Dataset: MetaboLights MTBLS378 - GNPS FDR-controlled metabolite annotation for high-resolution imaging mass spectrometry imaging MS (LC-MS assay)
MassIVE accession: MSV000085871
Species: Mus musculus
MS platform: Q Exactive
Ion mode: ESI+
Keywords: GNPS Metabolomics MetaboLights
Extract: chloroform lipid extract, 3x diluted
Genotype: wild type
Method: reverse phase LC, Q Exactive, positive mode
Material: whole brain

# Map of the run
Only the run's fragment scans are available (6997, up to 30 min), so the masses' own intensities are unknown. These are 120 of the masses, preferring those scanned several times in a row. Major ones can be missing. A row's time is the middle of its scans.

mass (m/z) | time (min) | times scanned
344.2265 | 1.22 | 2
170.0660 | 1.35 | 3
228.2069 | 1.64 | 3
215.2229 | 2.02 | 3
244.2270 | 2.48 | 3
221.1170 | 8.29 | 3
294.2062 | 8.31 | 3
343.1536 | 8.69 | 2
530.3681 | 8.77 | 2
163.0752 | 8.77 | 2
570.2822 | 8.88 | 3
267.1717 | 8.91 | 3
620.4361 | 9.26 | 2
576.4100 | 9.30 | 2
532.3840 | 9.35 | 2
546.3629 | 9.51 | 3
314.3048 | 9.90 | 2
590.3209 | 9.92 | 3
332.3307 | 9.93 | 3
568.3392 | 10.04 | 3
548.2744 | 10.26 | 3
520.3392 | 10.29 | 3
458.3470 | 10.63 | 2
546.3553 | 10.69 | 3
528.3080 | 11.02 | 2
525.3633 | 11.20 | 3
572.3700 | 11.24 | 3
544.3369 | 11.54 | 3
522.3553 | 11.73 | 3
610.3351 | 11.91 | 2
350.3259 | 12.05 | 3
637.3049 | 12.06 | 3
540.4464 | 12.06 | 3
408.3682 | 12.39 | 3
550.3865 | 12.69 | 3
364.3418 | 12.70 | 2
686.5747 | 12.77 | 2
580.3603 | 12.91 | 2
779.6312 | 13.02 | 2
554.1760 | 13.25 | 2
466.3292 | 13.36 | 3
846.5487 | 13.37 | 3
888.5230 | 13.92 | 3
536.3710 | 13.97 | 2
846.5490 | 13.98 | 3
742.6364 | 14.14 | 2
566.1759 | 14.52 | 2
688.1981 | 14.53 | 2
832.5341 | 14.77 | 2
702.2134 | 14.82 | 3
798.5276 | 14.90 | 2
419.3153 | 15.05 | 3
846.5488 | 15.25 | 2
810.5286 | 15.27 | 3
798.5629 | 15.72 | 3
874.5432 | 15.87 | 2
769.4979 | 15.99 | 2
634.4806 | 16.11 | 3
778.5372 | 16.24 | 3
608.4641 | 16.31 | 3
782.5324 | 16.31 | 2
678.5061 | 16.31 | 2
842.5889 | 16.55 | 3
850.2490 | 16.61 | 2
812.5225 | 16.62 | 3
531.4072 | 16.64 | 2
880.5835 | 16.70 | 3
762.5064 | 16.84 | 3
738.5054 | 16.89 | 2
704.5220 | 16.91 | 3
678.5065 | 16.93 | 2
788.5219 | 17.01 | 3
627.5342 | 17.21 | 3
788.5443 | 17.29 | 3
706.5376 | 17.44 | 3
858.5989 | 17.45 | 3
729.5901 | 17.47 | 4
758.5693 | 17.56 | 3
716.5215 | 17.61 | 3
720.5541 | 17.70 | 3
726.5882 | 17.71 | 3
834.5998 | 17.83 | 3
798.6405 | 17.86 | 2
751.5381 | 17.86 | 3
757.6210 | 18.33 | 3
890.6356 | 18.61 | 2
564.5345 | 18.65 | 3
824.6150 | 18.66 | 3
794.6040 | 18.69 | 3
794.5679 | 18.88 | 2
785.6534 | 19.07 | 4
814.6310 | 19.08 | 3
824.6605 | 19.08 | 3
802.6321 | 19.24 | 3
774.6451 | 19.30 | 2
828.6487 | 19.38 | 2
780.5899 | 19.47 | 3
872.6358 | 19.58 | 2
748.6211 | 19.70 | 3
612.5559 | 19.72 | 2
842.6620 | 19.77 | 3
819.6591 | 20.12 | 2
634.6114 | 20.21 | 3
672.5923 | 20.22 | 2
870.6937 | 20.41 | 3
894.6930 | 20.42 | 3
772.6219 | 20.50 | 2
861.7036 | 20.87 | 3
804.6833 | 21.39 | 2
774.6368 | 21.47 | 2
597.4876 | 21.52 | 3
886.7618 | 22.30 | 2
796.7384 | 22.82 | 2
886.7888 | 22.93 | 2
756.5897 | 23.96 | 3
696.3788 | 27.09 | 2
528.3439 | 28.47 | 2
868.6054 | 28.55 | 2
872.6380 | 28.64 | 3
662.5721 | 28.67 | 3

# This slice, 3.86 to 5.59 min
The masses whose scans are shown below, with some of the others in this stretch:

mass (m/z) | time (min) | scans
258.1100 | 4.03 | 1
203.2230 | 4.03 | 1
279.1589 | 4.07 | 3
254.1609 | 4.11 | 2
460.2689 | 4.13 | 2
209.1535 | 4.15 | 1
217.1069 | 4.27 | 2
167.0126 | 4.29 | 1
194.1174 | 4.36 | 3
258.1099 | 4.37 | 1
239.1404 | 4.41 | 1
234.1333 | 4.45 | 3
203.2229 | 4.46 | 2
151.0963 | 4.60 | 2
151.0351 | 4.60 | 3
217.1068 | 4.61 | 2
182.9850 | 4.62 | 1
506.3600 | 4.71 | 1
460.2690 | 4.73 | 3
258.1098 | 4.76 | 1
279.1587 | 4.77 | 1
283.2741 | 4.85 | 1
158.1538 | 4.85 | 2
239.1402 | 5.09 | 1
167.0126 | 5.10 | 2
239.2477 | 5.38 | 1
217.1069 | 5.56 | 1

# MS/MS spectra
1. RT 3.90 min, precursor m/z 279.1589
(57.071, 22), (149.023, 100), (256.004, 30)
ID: Likely formula C16H22O4 ([M+H]+, ion C16H23O4+). Confidence 0.96. Likely class: Benzene and substituted derivatives.
Peaks:
  m/z 57.071 C4H9+
  m/z 149.023 C8H5O3+

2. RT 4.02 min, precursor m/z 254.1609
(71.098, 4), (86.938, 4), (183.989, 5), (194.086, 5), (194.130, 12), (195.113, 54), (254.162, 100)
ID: Ion formula probably C11H20N5O2+. Confidence 0.57.
Peaks:
  m/z 194.130 C10H16N3O+ (CH4N2O lost)
  m/z 254.162 precursor
Ranked candidates for C11H19N5O2 [M+H]+:
  Verpacamide A, NC(N)=NCCCC1NC(=O)C2CCCN2C1=O: 31%
  not listed: 69%

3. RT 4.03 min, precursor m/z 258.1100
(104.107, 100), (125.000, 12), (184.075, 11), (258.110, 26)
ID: Ion formula C8H21NO6P+; adduct and structure open. Confidence 1.00. Likely class: Glycerophospholipids.
Peaks:
  m/z 104.107 C5H14NO+
  m/z 125.000 C2H6O4P+
  m/z 258.110 precursor

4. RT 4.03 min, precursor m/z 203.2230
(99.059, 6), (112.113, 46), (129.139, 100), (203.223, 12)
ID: Tentatively Spermine, NCCCNCCCCNCCCN or a related isomer (C10H26N4, [M+H]+). Confidence 0.52.
Peaks:
  m/z 129.139 C7H17N2+ (C3H10N2 lost)
  m/z 203.223 precursor
Ranked candidates for C10H26N4 [M+H]+:
  Spermine, NCCCNCCCCNCCCN: 48%
  Thermospermine, NCCCCNCCCNCCCN: 9%
  not listed: 43%

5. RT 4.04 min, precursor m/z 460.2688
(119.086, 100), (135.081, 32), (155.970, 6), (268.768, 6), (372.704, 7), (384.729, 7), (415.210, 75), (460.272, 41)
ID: Ion formula probably C26H38NO6+. Confidence 0.59.
Peaks:
  m/z 119.086 C9H11+
  m/z 135.081 C9H11O+
  m/z 460.272 precursor

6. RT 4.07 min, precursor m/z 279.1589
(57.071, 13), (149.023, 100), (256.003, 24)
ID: Tentatively Dibutyl phthalate, CCCCOC(=O)c1ccccc1C(=O)OCCCC or a related isomer (C16H22O4, [M+H]+). Confidence 0.54.
Peaks:
  m/z 57.071 C4H9+
  m/z 149.023 C8H5O3+

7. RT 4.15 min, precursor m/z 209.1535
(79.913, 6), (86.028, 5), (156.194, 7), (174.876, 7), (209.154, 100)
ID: Ion formula probably C13H21O2+.

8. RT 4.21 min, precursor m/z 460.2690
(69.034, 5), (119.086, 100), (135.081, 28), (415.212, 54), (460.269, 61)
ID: Losses from the precursor: C2H7N to 415.212. Candidate ion formulas, none certain: C26H38NO6+ 0.88. Under C26H38NO6+: assigned product ions: 415.212 C24H31O6+, 135.081 C9H11O+, 119.086 C9H11+, 69.034 C4H5O+. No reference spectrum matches.

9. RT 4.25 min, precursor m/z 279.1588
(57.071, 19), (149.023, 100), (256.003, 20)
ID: Likely formula C16H22O4 ([M+H]+, ion C16H23O4+). Confidence 0.97.
Peaks:
  m/z 57.071 C4H9+
  m/z 149.023 C8H5O3+

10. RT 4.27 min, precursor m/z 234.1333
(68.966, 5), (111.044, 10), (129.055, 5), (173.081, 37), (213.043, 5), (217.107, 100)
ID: [M+NH4]+ of C10H16O5: Lactone G (AA-DEG), O=C1CCCCC(=O)OCCOCCO1, or an isomer much like it. Confidence 0.93.
Peaks:
  m/z 111.044 C6H7O2+
  m/z 129.055 C6H9O3+
  m/z 173.081 C8H13O4+ (C2H7NO lost)
  m/z 217.107 C10H17O5+ (NH3 lost)
Ranked candidates for C10H16O5 [M+NH4]+:
  Lactone G (AA-DEG), O=C1CCCCC(=O)OCCOCCO1: 45%
  not listed: 55%

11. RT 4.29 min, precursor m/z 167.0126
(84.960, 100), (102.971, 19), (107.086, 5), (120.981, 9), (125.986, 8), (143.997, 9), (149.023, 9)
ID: Reads as inorganic or metal-containing ion. A better scan would help confirm this. Confidence 0.78.

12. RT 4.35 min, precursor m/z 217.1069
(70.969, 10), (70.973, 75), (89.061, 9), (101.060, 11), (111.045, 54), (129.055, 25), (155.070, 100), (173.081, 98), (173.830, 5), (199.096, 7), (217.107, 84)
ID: Tentatively Lactone G (AA-DEG), O=C1CCCCC(=O)OCCOCCO1 (C10H16O5, [M+H]+). A better scan would help confirm this. Confidence 0.58.
Peaks:
  m/z 89.061 C4H9O2+
  m/z 101.060 C5H9O2+
  m/z 111.045 C6H7O2+
  m/z 129.055 C6H9O3+ (C4H8O2 lost)
  m/z 155.070 C8H11O3+ (C2H6O2 lost)
  m/z 173.081 C8H13O4+ (C2H4O lost)
  m/z 217.107 precursor
Ranked candidates for C10H16O5 [M+H]+:
  Lactone G (AA-DEG), O=C1CCCCC(=O)OCCOCCO1: 58%
  not listed: 42%

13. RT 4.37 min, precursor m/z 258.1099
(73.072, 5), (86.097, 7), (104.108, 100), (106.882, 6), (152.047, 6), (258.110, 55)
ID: Ion formula probably C8H21NO6P+. Confidence 0.83.
Peaks:
  m/z 86.097 C5H12N+
  m/z 104.108 C5H14NO+
  m/z 152.047 C4H11NO3P+
  m/z 258.110 precursor

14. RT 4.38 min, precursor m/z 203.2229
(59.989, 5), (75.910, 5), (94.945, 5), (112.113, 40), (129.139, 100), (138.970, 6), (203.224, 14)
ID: [M+H]+ of C10H26N4, probably Spermine, NCCCNCCCCNCCCN. Confidence 0.89.
Peaks:
  m/z 129.139 C7H17N2+ (C3H10N2 lost)
  m/z 203.224 precursor
Ranked candidates for C10H26N4 [M+H]+:
  Spermine, NCCCNCCCCNCCCN: 89%
  not listed: 11%

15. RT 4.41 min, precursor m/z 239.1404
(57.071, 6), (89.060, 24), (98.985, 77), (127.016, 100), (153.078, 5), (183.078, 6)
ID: Likely formula C10H23O4P ([M+H]+, ion C10H24O4P+). Confidence 0.96.
Peaks:
  m/z 57.071 C4H9+
  m/z 98.985 H4O4P+
  m/z 127.016 C2H8O4P+
  m/z 183.078 C6H16O4P+ (C4H8 lost)

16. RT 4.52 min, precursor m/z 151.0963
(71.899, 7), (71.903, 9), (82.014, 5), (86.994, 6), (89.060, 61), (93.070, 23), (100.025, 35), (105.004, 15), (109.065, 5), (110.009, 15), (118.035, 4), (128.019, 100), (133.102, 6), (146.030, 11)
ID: Ion formula C6H15O4+; adduct and structure open. Much of the strong signal is not assigned to this ion.

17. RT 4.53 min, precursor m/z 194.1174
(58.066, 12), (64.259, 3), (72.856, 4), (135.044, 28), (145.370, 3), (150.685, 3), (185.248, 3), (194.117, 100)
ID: Likely formula C11H15NO2 ([M+H]+, ion C11H16NO2+). A better scan would help confirm this. Confidence 0.86.
Peaks:
  m/z 58.066 C3H8N+
  m/z 135.044 C8H7O2+ (C3H9N lost)
  m/z 194.117 precursor
Ranked candidates for C11H15NO2 [M+H]+:
  1,3-Benzodioxolylbutanamine, CCC(N)Cc1ccc2c(c1)OCO2: 10%
  CNC(C)Cc1cccc(C(=O)O)c1 (in silico): 9%
  3-[[ethyl(methyl)amino]methyl]benzoic acid, CCN(C)Cc1cccc(C(=O)O)c1: 4%
  not listed: 77%

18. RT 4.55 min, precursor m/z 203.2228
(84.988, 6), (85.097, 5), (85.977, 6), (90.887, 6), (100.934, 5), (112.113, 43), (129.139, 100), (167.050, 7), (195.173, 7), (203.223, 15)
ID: Tentatively Spermine, NCCCNCCCCNCCCN (C10H26N4, [M+H]+). Confidence 0.53.
Peaks:
  m/z 129.139 C7H17N2+ (C3H10N2 lost)
  m/z 203.223 precursor
Ranked candidates for C10H26N4 [M+H]+:
  Spermine, NCCCNCCCCNCCCN: 53%
  Thermospermine, NCCCCNCCCNCCCN: 11%
  not listed: 36%

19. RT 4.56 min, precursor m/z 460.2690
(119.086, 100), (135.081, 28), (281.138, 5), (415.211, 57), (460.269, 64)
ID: Candidate ion formulas, none certain: C26H38NO6+ 0.87. Under C26H38NO6+: assigned product ions: 415.211 C24H31O6+, 281.138 C15H21O5+, 135.081 C9H11O+, 119.086 C9H11+. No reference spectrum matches.

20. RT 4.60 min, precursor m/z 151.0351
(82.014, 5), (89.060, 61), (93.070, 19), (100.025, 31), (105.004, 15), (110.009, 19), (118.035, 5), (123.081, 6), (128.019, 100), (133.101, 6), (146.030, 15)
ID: Probably not a sample metabolite as such: magnesium adduct ion, MgC5H7N2O2+. Confidence 0.60.

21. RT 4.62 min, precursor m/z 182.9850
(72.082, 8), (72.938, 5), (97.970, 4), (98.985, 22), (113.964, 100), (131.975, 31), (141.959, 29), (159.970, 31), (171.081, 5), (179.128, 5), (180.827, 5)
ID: Reads as inorganic or metal-containing ion. Confidence 0.80.

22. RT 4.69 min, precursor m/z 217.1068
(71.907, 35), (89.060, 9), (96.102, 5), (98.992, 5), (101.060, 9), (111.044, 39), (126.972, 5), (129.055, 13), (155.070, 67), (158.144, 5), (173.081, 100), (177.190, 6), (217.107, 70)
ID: Candidate ion formulas, none certain: C10H17O5+ 0.80. If right, neutral C10H16O5, [M+H]+. Under C10H17O5+: fragments: 173.081 C8H13O4+, 155.070 C8H11O3+, 129.055 C6H9O3+, 111.044 C6H7O2+, 101.060 C5H9O2+, 89.060 C4H9O2+. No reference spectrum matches.

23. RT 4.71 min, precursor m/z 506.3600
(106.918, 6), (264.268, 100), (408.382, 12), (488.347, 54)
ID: Ion formula C26H53NO6P+; adduct and structure open. A better scan would help confirm this.

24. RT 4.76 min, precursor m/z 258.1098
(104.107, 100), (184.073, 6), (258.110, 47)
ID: Ion formula C8H21NO6P+; adduct and structure open. Confidence 1.00.
Peaks:
  m/z 104.107 C5H14NO+
  m/z 258.110 precursor

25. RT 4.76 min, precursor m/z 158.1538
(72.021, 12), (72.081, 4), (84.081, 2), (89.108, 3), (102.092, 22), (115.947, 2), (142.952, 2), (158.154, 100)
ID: Likely formula C9H19NO ([M+H]+, ion C9H20NO+). Confidence 0.89.
Peaks:
  m/z 72.081 C4H10N+ (C5H10O lost)
  m/z 84.081 C5H10N+ (C4H10O lost)
  m/z 102.092 C5H12NO+ (C4H8 lost)
  m/z 158.154 precursor

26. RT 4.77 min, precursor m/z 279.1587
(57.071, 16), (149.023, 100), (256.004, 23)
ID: Candidate ion formulas, none certain: C16H23O4+ 0.28. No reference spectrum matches.

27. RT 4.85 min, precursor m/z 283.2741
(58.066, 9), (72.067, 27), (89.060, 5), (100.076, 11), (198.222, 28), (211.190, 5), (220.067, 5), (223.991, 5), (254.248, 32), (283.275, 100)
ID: Likely formula C17H34N2O ([M+H]+, ion C17H35N2O+). Confidence 0.71.
Peaks:
  m/z 58.066 C3H8N+
  m/z 100.076 C5H10NO+
  m/z 198.222 C13H28N+ (C4H7NO lost)
  m/z 254.248 C16H32NO+ (CH3N lost)
  m/z 283.275 precursor
Ranked candidates for C17H34N2O [M+H]+:
  N-cyclopropyl-2-(dodecylamino)acetamide, CCCCCCCCCCCCNCC(=O)NC1CC1: 18%
  CCCC12CNCC(CCC)(CN(CC(C)C)C1)C2O: 4%
  not listed: 78%

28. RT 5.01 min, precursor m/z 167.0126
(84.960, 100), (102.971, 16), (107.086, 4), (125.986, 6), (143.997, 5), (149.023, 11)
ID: Reads as inorganic or metal-containing ion. A better scan would help confirm this. Confidence 0.78.

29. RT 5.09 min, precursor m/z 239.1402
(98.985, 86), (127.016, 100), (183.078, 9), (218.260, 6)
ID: Likely formula C10H23O4P ([M+H]+, ion C10H24O4P+). Confidence 0.96.
Peaks:
  m/z 98.985 H4O4P+
  m/z 127.016 C2H8O4P+
  m/z 183.078 C6H16O4P+ (C4H8 lost)

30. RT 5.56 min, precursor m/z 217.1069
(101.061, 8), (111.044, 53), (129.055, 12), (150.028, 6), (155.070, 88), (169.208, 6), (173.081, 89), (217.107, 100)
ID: Ion formula C10H17O5+; adduct and structure open. Confidence 0.99.
Peaks:
  m/z 101.061 C5H9O2+
  m/z 111.044 C6H7O2+
  m/z 129.055 C6H9O3+ (C4H8O2 lost)
  m/z 155.070 C8H11O3+ (C2H6O2 lost)
  m/z 173.081 C8H13O4+ (C2H4O lost)
  m/z 217.107 precursor

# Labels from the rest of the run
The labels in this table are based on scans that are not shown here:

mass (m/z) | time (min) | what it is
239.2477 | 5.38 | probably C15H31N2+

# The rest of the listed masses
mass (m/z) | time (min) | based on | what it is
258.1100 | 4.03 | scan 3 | C8H21NO6P+
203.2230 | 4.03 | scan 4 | tentatively Spermine or an isomer, C10H26N4 [M+H]+
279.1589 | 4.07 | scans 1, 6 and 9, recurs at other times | tentatively Dibutyl phthalate or an isomer, C16H22O4 [M+H]+, usually a lab contaminant (perhaps background, or a peak's tail)
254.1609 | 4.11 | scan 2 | tentatively C11H20N5O2+
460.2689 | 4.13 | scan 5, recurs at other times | tentatively C26H38NO6+ (perhaps background, or a peak's tail)
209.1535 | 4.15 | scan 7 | tentatively C13H21O2+
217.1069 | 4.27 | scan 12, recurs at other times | tentatively Lactone G (AA-DEG), C10H16O5 [M+H]+, usually a lab contaminant (perhaps background, or a peak's tail)
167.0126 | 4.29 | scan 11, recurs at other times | probably an inorganic or metal-containing ion (perhaps background, or a peak's tail)
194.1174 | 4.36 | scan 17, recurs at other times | probably C11H15NO2 [M+H]+ (perhaps background, or a peak's tail)
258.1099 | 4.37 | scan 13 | tentatively C8H21NO6P+
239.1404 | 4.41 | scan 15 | probably C10H23O4P [M+H]+
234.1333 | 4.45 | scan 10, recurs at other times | Lactone G (AA-DEG) or an isomer, C10H16O5 [M+NH4]+, usually a lab contaminant (perhaps background, or a peak's tail)
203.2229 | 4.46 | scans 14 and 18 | likely Spermine, C10H26N4 [M+H]+
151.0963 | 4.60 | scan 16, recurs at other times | probably C6H15O4+ (the spectrum may be mixed) (perhaps background, or a peak's tail)
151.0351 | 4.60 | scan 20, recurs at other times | probably a magnesium adduct ion (perhaps background, or a peak's tail)
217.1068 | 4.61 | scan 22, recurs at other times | unknown (perhaps background, or a peak's tail)
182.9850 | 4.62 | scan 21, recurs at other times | probably an inorganic or metal-containing ion (perhaps background, or a peak's tail)
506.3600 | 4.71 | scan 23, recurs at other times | probably C26H53NO6P+ (perhaps background, or a peak's tail)
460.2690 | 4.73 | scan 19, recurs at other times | unknown (perhaps background, or a peak's tail)
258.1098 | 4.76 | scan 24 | C8H21NO6P+
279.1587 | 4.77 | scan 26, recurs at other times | unknown (perhaps background, or a peak's tail)
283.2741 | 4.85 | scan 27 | probably C17H34N2O [M+H]+
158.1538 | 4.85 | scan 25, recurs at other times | probably C9H19NO [M+H]+ (perhaps background, or a peak's tail)
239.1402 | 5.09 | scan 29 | probably C10H23O4P [M+H]+
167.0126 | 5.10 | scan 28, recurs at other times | probably an inorganic or metal-containing ion (perhaps background, or a peak's tail)
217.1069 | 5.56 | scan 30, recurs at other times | C10H17O5+ (perhaps background, or a peak's tail)